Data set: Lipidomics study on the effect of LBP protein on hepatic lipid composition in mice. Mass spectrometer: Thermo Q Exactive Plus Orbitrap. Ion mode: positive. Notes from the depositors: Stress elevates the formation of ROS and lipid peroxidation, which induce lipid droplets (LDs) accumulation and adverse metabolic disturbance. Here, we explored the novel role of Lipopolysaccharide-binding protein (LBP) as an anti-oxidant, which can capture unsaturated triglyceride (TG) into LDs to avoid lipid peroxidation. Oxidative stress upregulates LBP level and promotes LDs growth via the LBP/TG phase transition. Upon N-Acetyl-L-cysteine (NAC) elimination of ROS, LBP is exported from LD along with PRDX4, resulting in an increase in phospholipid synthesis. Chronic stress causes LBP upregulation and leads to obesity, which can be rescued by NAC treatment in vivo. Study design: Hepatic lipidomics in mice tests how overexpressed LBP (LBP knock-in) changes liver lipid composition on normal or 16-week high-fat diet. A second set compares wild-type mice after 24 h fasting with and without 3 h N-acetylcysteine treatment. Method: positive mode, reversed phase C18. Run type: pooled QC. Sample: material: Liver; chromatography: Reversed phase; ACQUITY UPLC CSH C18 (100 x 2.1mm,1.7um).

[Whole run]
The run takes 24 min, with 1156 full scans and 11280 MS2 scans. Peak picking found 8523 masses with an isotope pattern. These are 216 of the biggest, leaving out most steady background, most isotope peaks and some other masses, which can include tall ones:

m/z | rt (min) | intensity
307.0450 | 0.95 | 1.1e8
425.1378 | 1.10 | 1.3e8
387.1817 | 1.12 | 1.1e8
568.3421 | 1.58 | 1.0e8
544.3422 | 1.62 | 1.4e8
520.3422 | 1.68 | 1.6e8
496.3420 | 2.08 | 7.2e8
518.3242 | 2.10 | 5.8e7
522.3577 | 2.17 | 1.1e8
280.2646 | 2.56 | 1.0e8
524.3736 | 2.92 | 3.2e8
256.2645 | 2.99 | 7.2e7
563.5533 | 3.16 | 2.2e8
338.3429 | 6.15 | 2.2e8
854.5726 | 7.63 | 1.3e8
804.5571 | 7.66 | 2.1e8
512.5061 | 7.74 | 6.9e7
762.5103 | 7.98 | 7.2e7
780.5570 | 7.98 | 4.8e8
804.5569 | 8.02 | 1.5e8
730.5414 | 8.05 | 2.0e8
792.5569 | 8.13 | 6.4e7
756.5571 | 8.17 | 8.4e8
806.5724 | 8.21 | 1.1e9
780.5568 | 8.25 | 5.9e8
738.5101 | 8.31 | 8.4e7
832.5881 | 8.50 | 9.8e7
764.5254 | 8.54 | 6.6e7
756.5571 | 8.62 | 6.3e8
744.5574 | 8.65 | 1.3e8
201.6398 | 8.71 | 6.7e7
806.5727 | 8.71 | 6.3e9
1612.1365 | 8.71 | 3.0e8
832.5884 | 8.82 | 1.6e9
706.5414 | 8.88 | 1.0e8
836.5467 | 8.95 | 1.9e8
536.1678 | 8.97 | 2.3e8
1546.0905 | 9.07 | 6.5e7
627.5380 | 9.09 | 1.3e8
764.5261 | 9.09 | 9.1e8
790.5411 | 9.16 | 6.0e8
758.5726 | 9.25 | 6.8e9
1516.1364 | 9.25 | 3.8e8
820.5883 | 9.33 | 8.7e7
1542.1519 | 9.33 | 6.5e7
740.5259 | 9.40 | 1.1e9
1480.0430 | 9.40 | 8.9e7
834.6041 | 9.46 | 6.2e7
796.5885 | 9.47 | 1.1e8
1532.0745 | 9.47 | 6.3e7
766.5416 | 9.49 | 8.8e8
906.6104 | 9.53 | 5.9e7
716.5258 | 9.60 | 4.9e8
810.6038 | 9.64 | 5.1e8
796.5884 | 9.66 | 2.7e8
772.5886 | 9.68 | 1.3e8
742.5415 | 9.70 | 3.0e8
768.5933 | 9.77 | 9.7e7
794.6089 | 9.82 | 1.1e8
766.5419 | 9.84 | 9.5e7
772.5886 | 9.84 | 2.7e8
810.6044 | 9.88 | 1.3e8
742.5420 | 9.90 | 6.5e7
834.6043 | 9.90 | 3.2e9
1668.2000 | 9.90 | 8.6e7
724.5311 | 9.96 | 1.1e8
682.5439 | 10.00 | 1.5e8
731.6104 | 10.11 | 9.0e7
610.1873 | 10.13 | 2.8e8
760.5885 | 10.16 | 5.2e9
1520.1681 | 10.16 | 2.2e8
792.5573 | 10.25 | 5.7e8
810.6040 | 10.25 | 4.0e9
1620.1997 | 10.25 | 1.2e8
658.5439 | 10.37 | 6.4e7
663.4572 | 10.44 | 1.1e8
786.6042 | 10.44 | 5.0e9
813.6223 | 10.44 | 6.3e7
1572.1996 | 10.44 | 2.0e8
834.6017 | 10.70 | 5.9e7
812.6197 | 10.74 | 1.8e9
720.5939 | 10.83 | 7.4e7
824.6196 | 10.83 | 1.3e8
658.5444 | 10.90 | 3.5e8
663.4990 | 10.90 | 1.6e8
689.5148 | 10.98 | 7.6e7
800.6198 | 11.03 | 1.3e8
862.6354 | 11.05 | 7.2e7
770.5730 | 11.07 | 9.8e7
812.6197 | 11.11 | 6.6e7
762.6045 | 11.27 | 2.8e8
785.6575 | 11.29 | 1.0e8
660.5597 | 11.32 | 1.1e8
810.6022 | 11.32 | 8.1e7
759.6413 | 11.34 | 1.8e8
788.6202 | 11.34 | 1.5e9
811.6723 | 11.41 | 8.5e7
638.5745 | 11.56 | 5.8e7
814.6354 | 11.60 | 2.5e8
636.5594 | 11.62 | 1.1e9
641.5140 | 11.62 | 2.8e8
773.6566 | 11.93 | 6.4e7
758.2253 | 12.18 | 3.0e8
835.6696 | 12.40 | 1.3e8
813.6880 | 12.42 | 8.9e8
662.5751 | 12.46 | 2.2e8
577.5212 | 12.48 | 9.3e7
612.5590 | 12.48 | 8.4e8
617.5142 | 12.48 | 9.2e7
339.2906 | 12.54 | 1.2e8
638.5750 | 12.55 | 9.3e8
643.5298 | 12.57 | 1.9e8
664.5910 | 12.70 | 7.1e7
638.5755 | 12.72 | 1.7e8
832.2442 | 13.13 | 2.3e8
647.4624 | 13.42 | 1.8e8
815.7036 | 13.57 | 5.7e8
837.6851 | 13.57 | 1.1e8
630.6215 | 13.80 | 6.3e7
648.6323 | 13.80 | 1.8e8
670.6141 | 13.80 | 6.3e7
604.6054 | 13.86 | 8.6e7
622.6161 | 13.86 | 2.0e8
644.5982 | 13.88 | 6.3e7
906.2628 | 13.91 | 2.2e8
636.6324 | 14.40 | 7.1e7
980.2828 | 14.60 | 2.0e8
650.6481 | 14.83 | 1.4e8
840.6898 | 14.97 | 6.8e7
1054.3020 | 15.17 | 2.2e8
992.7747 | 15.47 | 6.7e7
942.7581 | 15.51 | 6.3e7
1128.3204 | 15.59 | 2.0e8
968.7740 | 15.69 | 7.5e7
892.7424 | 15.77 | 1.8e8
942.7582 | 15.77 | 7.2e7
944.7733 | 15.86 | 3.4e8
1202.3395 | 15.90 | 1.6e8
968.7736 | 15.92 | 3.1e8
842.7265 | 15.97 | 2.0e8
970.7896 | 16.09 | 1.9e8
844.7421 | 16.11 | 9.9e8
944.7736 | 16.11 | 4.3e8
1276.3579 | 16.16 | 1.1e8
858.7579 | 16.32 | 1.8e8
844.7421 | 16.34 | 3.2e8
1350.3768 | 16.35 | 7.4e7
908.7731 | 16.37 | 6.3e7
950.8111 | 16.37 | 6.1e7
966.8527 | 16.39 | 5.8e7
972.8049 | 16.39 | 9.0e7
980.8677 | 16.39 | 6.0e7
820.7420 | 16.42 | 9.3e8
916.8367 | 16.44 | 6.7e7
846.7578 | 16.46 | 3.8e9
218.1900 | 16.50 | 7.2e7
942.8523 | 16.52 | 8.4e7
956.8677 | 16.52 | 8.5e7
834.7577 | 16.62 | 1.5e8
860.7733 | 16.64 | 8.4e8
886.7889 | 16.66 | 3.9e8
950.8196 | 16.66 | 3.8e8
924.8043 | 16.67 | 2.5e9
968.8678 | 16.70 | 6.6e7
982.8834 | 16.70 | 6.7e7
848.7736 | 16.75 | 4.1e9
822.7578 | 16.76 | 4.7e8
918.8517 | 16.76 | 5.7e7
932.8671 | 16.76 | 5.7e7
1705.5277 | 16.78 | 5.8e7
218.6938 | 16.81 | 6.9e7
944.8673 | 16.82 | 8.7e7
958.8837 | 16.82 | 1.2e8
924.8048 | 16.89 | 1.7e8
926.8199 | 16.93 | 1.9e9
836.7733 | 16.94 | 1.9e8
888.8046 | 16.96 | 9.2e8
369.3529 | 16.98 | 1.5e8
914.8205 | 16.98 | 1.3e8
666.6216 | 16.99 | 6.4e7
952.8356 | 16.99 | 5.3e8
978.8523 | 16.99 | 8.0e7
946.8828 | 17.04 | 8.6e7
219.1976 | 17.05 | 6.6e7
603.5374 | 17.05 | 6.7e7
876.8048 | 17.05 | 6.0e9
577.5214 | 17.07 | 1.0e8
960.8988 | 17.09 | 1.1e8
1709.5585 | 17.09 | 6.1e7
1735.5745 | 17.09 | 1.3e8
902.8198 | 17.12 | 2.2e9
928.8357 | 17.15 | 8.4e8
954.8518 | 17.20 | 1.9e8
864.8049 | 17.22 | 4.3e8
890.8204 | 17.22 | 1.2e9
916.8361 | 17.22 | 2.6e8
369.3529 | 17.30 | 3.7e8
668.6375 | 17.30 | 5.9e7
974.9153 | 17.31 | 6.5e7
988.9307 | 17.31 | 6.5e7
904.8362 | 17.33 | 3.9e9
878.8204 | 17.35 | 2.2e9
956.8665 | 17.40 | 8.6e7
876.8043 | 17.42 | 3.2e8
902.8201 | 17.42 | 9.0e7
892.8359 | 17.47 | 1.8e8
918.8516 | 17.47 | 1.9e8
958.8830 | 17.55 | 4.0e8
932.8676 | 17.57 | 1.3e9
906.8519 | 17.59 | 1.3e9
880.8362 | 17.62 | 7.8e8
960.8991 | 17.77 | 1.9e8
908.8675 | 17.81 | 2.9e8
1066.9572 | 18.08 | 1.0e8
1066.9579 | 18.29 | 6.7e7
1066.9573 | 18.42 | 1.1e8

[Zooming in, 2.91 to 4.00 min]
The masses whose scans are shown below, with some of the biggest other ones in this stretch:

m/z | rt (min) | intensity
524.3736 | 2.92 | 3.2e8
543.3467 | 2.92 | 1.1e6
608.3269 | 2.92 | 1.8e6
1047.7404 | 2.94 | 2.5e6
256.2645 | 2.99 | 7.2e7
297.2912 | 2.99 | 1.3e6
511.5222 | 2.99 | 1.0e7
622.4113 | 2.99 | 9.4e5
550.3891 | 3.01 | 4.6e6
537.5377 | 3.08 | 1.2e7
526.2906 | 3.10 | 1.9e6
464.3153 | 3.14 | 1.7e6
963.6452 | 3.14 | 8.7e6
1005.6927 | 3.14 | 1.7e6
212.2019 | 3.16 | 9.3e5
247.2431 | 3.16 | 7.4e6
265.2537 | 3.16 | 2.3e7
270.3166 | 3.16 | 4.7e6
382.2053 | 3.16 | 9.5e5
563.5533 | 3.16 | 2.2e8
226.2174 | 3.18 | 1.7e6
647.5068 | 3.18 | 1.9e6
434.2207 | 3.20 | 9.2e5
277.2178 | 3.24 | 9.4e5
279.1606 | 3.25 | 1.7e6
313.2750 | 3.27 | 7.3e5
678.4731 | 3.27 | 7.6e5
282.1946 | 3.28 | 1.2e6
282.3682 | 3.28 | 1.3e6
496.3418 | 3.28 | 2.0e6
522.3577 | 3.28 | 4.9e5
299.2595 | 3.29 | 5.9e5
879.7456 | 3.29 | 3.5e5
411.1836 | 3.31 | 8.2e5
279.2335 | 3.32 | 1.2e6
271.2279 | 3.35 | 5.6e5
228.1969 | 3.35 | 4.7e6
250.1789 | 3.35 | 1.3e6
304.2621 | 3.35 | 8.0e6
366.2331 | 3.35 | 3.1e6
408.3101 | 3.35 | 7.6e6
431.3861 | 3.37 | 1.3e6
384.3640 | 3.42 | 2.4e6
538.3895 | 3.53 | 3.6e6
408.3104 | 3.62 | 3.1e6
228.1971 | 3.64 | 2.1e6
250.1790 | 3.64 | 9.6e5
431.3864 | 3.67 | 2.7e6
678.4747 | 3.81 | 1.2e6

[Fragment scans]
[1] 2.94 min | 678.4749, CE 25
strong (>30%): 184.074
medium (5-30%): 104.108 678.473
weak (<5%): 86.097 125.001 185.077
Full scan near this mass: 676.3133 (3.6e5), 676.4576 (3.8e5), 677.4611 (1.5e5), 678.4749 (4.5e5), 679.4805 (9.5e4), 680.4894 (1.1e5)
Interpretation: The ion is C35H69NO9P+. Likely class: Glycerophospholipids.
Annotated peaks: 678.473: C35H69NO9P+ (precursor); 184.074: C5H15NO4P+; 104.108: C5H14NO+

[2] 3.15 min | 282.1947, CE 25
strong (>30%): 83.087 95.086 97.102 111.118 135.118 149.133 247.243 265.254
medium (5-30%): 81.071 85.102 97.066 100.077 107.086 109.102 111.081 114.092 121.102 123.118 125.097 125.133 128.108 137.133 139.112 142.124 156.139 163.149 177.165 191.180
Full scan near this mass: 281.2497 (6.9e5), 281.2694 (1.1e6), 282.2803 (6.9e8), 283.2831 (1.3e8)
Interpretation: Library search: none. Formula: undetermined. By mass alone: 163.149 C12H19+, 149.133 C11H17+, 135.118 C10H15+, 125.133 C9H17+, 123.118 C9H15+, 111.118 C8H15+, 109.102 C8H13+, 107.086 C8H11+, 97.102 C7H13+, 95.086 C7H11+, 85.102 C6H13+, 83.087 C6H11+, 81.071 C6H9+. The spectrum may be mixed.

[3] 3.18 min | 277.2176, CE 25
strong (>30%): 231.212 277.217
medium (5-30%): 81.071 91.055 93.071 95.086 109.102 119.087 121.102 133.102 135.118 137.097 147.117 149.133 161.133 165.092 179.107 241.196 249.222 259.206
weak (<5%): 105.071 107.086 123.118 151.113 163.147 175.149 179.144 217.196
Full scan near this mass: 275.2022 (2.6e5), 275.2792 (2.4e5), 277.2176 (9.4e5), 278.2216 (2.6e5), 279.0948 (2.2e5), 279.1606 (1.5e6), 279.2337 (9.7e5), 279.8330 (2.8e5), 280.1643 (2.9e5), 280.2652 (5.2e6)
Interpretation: The ion is C18H29O2+.
Annotated peaks: 277.217: C18H29O2+ (precursor); 231.212: C17H27+ loss of CH2O2; 179.144: C12H19O+ loss of C6H10O; 179.107: C11H15O2+ loss of C7H14; 175.149: C13H19+; 165.092: C10H13O2+; 161.133: C12H17+; 151.113: C10H15O+; 149.133: C11H17+; 147.117: C11H15+; 137.097: C9H13O+; 135.118: C10H15+; 133.102: C10H13+; 123.118: C9H15+; 119.087: C9H11+; 109.102: C8H13+; 107.086: C8H11+; 105.071: C8H9+; 95.086: C7H11+; 93.071: C7H9+; 91.055: C7H7+; 81.071: C6H9+

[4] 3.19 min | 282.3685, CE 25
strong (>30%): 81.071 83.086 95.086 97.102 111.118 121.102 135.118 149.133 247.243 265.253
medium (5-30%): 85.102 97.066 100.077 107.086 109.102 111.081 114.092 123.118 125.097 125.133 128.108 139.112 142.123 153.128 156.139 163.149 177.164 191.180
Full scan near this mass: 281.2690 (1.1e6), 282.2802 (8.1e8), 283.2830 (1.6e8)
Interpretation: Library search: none. Formula: undetermined. By mass alone: 81.071 C6H9+. The spectrum may be mixed.

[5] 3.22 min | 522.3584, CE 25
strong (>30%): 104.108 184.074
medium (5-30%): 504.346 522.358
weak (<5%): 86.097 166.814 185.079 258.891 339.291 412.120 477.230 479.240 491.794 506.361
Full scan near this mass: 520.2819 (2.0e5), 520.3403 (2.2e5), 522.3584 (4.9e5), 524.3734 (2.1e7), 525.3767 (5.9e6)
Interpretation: lysophosphatidylcholine; LPC 18:1; C26H52NO7P; [M+H]+.
Annotated peaks: 522.358: C26H53NO7P+ (precursor); 184.074: C5H15NO4P+; 104.108: C5H14NO+; 86.097: C5H12N+

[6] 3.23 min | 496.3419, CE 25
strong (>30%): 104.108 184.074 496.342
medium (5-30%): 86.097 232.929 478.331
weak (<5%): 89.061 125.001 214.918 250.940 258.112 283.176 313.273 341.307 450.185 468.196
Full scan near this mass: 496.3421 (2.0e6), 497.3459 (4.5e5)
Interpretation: Fragments are those of a lysophosphatidylcholine. Mass fits LPC 16:0, C24H50NO7P, as [M+H]+.
Annotated peaks: 496.342: C24H51NO7P+ (precursor); 478.331: C24H49NO6P+ loss of H2O; 184.074: C5H15NO4P+; 104.108: C5H14NO+; 86.097: C5H12N+

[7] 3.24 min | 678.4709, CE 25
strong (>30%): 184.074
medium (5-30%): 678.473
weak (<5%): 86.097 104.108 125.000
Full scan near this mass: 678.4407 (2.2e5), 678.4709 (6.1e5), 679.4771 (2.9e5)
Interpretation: The ion is C35H69NO9P+. Likely class: Glycerophospholipids.
Annotated peaks: 678.473: C35H69NO9P+ (precursor); 184.074: C5H15NO4P+

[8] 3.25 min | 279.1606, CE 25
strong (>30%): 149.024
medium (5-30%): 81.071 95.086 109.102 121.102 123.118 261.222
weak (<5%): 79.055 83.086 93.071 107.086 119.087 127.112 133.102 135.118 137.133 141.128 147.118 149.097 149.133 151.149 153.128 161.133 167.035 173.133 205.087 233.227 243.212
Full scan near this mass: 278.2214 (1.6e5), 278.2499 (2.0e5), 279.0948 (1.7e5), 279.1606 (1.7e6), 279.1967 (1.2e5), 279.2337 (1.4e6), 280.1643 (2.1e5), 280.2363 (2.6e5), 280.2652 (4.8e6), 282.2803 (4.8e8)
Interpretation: C16H23O4+; most likely C16H22O4 as [M+H]+. No structure assigned. Likely class: Benzene and substituted derivatives. The spectrum may be mixed.
Annotated peaks: 149.024: C8H5O3+; 135.118: C10H15+; 123.118: C9H15+; 109.102: C8H13+; 95.086: C7H11+; 81.071: C6H9+

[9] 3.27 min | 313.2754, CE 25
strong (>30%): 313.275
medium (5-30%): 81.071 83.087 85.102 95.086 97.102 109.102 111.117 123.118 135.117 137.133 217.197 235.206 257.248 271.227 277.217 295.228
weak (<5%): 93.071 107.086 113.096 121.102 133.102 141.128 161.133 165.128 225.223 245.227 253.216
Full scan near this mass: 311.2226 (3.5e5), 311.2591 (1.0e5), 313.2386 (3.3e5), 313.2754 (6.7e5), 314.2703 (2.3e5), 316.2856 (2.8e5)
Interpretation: The ion is C19H37O3+. May be an in-source fragment.
Annotated peaks: 313.275: C19H37O3+ (precursor); 225.223: C15H29O+ loss of C4H8O2; 217.197: C16H25+; 165.128: C11H17O+; 161.133: C12H17+; 141.128: C9H17O+; 137.133: C10H17+; 135.117: C10H15+; 133.102: C10H13+; 123.118: C9H15+; 113.096: C7H13O+; 111.117: C8H15+; 109.102: C8H13+; 107.086: C8H11+; 97.102: C7H13+; 95.086: C7H11+; 93.071: C7H9+; 85.102: C6H13+; 83.087: C6H11+; 81.071: C6H9+

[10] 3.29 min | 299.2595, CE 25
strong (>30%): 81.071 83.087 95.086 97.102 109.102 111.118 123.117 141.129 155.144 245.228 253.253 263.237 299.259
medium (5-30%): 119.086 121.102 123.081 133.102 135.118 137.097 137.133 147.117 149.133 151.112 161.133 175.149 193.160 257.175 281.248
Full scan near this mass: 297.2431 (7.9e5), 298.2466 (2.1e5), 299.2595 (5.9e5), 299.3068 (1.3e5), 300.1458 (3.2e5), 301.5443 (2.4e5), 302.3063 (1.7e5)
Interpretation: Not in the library, but it fragments like FA 18:2 offset by +18.0106 = +H2O. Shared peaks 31, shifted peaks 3. Ion formula C18H35O3+. Suggests water added: a hydrated form, or a less dehydrated ion of the same compound. Treat the relationship as a lead only.
Annotated peaks: 299.259: C18H35O3+ (precursor); 245.228: C18H29+ loss of 3 H2O; 161.133: C12H17+; 155.144: C10H19O+; 151.112: C10H15O+; 149.133: C11H17+; 147.117: C11H15+; 141.129: C9H17O+; 137.133: C10H17+; 137.097: C9H13O+; 135.118: C10H15+; 133.102: C10H13+; 123.117: C9H15+; 123.081: C8H11O+; 119.086: C9H11+; 111.118: C8H15+; 109.102: C8H13+; 97.102: C7H13+; 95.086: C7H11+; 83.087: C6H11+; 81.071: C6H9+

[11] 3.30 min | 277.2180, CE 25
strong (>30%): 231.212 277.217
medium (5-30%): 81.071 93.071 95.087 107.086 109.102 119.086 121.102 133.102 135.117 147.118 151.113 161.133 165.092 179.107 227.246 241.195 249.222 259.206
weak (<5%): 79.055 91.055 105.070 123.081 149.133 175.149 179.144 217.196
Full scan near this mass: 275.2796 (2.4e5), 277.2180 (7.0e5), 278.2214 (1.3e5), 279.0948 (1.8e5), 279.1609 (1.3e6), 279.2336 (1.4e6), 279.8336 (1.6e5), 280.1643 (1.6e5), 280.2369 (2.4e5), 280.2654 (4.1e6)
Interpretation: The ion is C18H29O2+.
Annotated peaks: 277.217: C18H29O2+ (precursor); 231.212: C17H27+ loss of CH2O2; 179.144: C12H19O+ loss of C6H10O; 179.107: C11H15O2+ loss of C7H14; 165.092: C10H13O2+; 161.133: C12H17+; 151.113: C10H15O+; 149.133: C11H17+; 147.118: C11H15+; 135.117: C10H15+; 133.102: C10H13+; 123.081: C8H11O+; 119.086: C9H11+; 109.102: C8H13+; 107.086: C8H11+; 105.070: C8H9+; 95.087: C7H11+; 93.071: C7H9+; 91.055: C7H7+; 81.071: C6H9+; 79.055: C6H7+

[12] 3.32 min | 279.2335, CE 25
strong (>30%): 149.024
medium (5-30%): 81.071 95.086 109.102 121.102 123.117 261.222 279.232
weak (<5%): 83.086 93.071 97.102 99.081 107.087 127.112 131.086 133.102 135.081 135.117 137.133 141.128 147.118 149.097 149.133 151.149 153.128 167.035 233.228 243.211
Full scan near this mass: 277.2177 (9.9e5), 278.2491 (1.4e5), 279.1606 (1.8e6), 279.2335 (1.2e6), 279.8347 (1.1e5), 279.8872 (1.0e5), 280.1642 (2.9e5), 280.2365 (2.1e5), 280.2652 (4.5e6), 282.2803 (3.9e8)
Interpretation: The ion is C18H31O2+. Much of the strong signal is not assigned to this ion. The spectrum may be mixed.

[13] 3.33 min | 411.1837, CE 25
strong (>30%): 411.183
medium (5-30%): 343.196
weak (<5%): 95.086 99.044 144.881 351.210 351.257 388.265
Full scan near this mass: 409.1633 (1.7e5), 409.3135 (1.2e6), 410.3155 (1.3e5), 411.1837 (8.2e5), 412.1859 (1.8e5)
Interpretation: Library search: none. Tentative formulas, best first: C24H28ClN2O2+, score 0.08.

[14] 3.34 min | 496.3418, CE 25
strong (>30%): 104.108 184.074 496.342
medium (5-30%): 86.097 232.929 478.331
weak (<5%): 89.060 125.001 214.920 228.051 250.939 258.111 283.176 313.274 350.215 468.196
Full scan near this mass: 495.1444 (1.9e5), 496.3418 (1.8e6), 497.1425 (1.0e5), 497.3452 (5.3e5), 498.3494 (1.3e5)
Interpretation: Lipid: LPC 16:0 (C24H50NO7P, [M+H]+).
Annotated peaks: 496.342: C24H51NO7P+ (precursor); 184.074: C5H15NO4P+; 104.108: C5H14NO+; 86.097: C5H12N+

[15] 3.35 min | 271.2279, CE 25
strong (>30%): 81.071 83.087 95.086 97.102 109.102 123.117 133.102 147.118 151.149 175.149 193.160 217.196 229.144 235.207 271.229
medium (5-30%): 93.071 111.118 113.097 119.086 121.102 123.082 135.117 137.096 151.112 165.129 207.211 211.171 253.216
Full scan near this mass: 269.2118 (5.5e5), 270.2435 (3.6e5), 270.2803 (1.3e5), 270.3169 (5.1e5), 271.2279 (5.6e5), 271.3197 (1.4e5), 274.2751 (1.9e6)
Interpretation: The ion is C16H31O3+.
Annotated peaks: 271.229: C16H31O3+ (precursor); 217.196: C16H25+ loss of 3 H2O; 211.171: C13H23O2+ loss of C3H8O; 193.160: C13H21O+; 175.149: C13H19+; 151.149: C11H19+; 147.118: C11H15+; 137.096: C9H13O+; 135.117: C10H15+; 133.102: C10H13+; 123.117: C9H15+; 123.082: C8H11O+; 119.086: C9H11+; 113.097: C7H13O+; 111.118: C8H15+; 109.102: C8H13+; 97.102: C7H13+; 95.086: C7H11+; 93.071: C7H9+; 83.087: C6H11+; 81.071: C6H9+

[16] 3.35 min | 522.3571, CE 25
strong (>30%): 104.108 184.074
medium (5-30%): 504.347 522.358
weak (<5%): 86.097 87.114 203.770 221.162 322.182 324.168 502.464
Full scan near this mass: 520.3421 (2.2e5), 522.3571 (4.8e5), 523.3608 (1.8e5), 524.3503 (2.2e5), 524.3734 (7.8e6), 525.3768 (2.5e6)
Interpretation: Level 3: LPC 18:1 | C26H52NO7P | [M+H]+. The chain is known only by its carbons and double bonds.
Annotated peaks: 522.358: C26H53NO7P+ (precursor); 504.347: C26H51NO6P+ loss of H2O; 184.074: C5H15NO4P+; 104.108: C5H14NO+

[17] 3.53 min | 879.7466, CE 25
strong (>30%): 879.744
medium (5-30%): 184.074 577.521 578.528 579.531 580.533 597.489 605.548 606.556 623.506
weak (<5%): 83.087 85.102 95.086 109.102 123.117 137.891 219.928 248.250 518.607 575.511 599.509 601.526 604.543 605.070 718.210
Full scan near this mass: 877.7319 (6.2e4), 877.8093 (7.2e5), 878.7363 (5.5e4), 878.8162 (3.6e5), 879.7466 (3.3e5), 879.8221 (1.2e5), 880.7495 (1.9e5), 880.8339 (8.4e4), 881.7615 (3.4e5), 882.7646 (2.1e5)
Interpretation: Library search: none. Formula: undetermined. By mass alone: 123.117 C9H15+, 109.102 C8H13+, 95.086 C7H11+, 85.102 C6H13+, 83.087 C6H11+.

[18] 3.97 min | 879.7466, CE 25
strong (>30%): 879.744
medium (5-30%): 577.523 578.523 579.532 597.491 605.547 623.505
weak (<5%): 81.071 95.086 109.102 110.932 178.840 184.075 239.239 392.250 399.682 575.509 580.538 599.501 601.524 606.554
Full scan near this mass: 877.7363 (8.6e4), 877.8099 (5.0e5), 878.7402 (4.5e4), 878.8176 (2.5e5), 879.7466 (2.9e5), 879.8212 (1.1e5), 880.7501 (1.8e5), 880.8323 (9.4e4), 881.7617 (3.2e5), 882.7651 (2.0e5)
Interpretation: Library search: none. Formula: undetermined. By mass alone: 109.102 C8H13+, 95.086 C7H11+, 81.071 C6H9+.

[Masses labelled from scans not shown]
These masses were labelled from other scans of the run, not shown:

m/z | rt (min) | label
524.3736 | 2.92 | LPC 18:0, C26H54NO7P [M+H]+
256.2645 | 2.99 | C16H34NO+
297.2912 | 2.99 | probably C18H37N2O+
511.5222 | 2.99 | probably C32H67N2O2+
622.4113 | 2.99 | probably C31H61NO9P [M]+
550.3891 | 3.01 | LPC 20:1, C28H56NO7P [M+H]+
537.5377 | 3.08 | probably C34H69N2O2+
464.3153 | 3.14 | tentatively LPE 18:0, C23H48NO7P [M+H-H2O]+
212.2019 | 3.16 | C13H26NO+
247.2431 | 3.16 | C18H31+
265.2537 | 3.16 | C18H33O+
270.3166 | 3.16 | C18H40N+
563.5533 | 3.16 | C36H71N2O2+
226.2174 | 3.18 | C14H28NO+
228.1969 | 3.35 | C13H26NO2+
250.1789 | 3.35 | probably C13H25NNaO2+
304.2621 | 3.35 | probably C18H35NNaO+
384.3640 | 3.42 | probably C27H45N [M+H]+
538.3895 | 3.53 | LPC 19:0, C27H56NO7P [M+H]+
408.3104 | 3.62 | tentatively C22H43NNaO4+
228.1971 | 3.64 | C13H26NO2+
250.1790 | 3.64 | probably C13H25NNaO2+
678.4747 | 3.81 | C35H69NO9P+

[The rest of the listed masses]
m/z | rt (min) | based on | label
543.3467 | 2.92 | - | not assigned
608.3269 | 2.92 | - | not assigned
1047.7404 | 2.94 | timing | probably [2M+H]+ of the molecule that gives 524.3736 (LPC 18:0)
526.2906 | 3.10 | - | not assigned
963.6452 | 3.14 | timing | probably [2M+H]+ of the molecule that gives 464.3153 (tentatively LPE 18:0)
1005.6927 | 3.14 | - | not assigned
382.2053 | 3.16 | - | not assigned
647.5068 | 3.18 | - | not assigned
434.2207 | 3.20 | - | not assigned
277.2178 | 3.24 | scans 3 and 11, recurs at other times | C18H29O2+ (perhaps background, or a peak's tail)
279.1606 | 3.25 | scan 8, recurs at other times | probably C16H22O4 [M+H]+ (the spectrum may be mixed) (perhaps background, or a peak's tail)
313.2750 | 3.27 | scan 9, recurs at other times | C19H37O3+ (perhaps background, or a peak's tail)
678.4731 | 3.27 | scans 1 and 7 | C35H69NO9P+
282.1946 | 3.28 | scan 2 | not assigned
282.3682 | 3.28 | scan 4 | not assigned
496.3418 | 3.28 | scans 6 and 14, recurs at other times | LPC 16:0, C24H50NO7P [M+H]+ (perhaps background, or a peak's tail)
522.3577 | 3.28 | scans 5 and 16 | LPC 18:1, C26H52NO7P [M+H]+
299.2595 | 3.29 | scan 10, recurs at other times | C18H35O3+ (perhaps background, or a peak's tail)
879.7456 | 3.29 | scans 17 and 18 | not assigned
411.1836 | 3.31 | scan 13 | not assigned
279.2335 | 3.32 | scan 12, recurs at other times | probably C18H31O2+ (the spectrum may be mixed) (perhaps background, or a peak's tail)
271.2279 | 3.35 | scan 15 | C16H31O3+
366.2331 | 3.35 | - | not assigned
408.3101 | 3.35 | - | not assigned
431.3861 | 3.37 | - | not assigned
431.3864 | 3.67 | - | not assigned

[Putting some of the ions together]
- At 2.92 min, 2 masses probably come from one molecule, LPC 18:0 (C26H54NO7P): 524.3736 [M+H]+ and 1047.7404 [2M+H]+.
- At 3.14 min, 2 masses probably come from one molecule, tentatively LPE 18:0 (C23H48NO7P): 464.3153 [M+H-H2O]+ and 963.6452 [2M+H]+.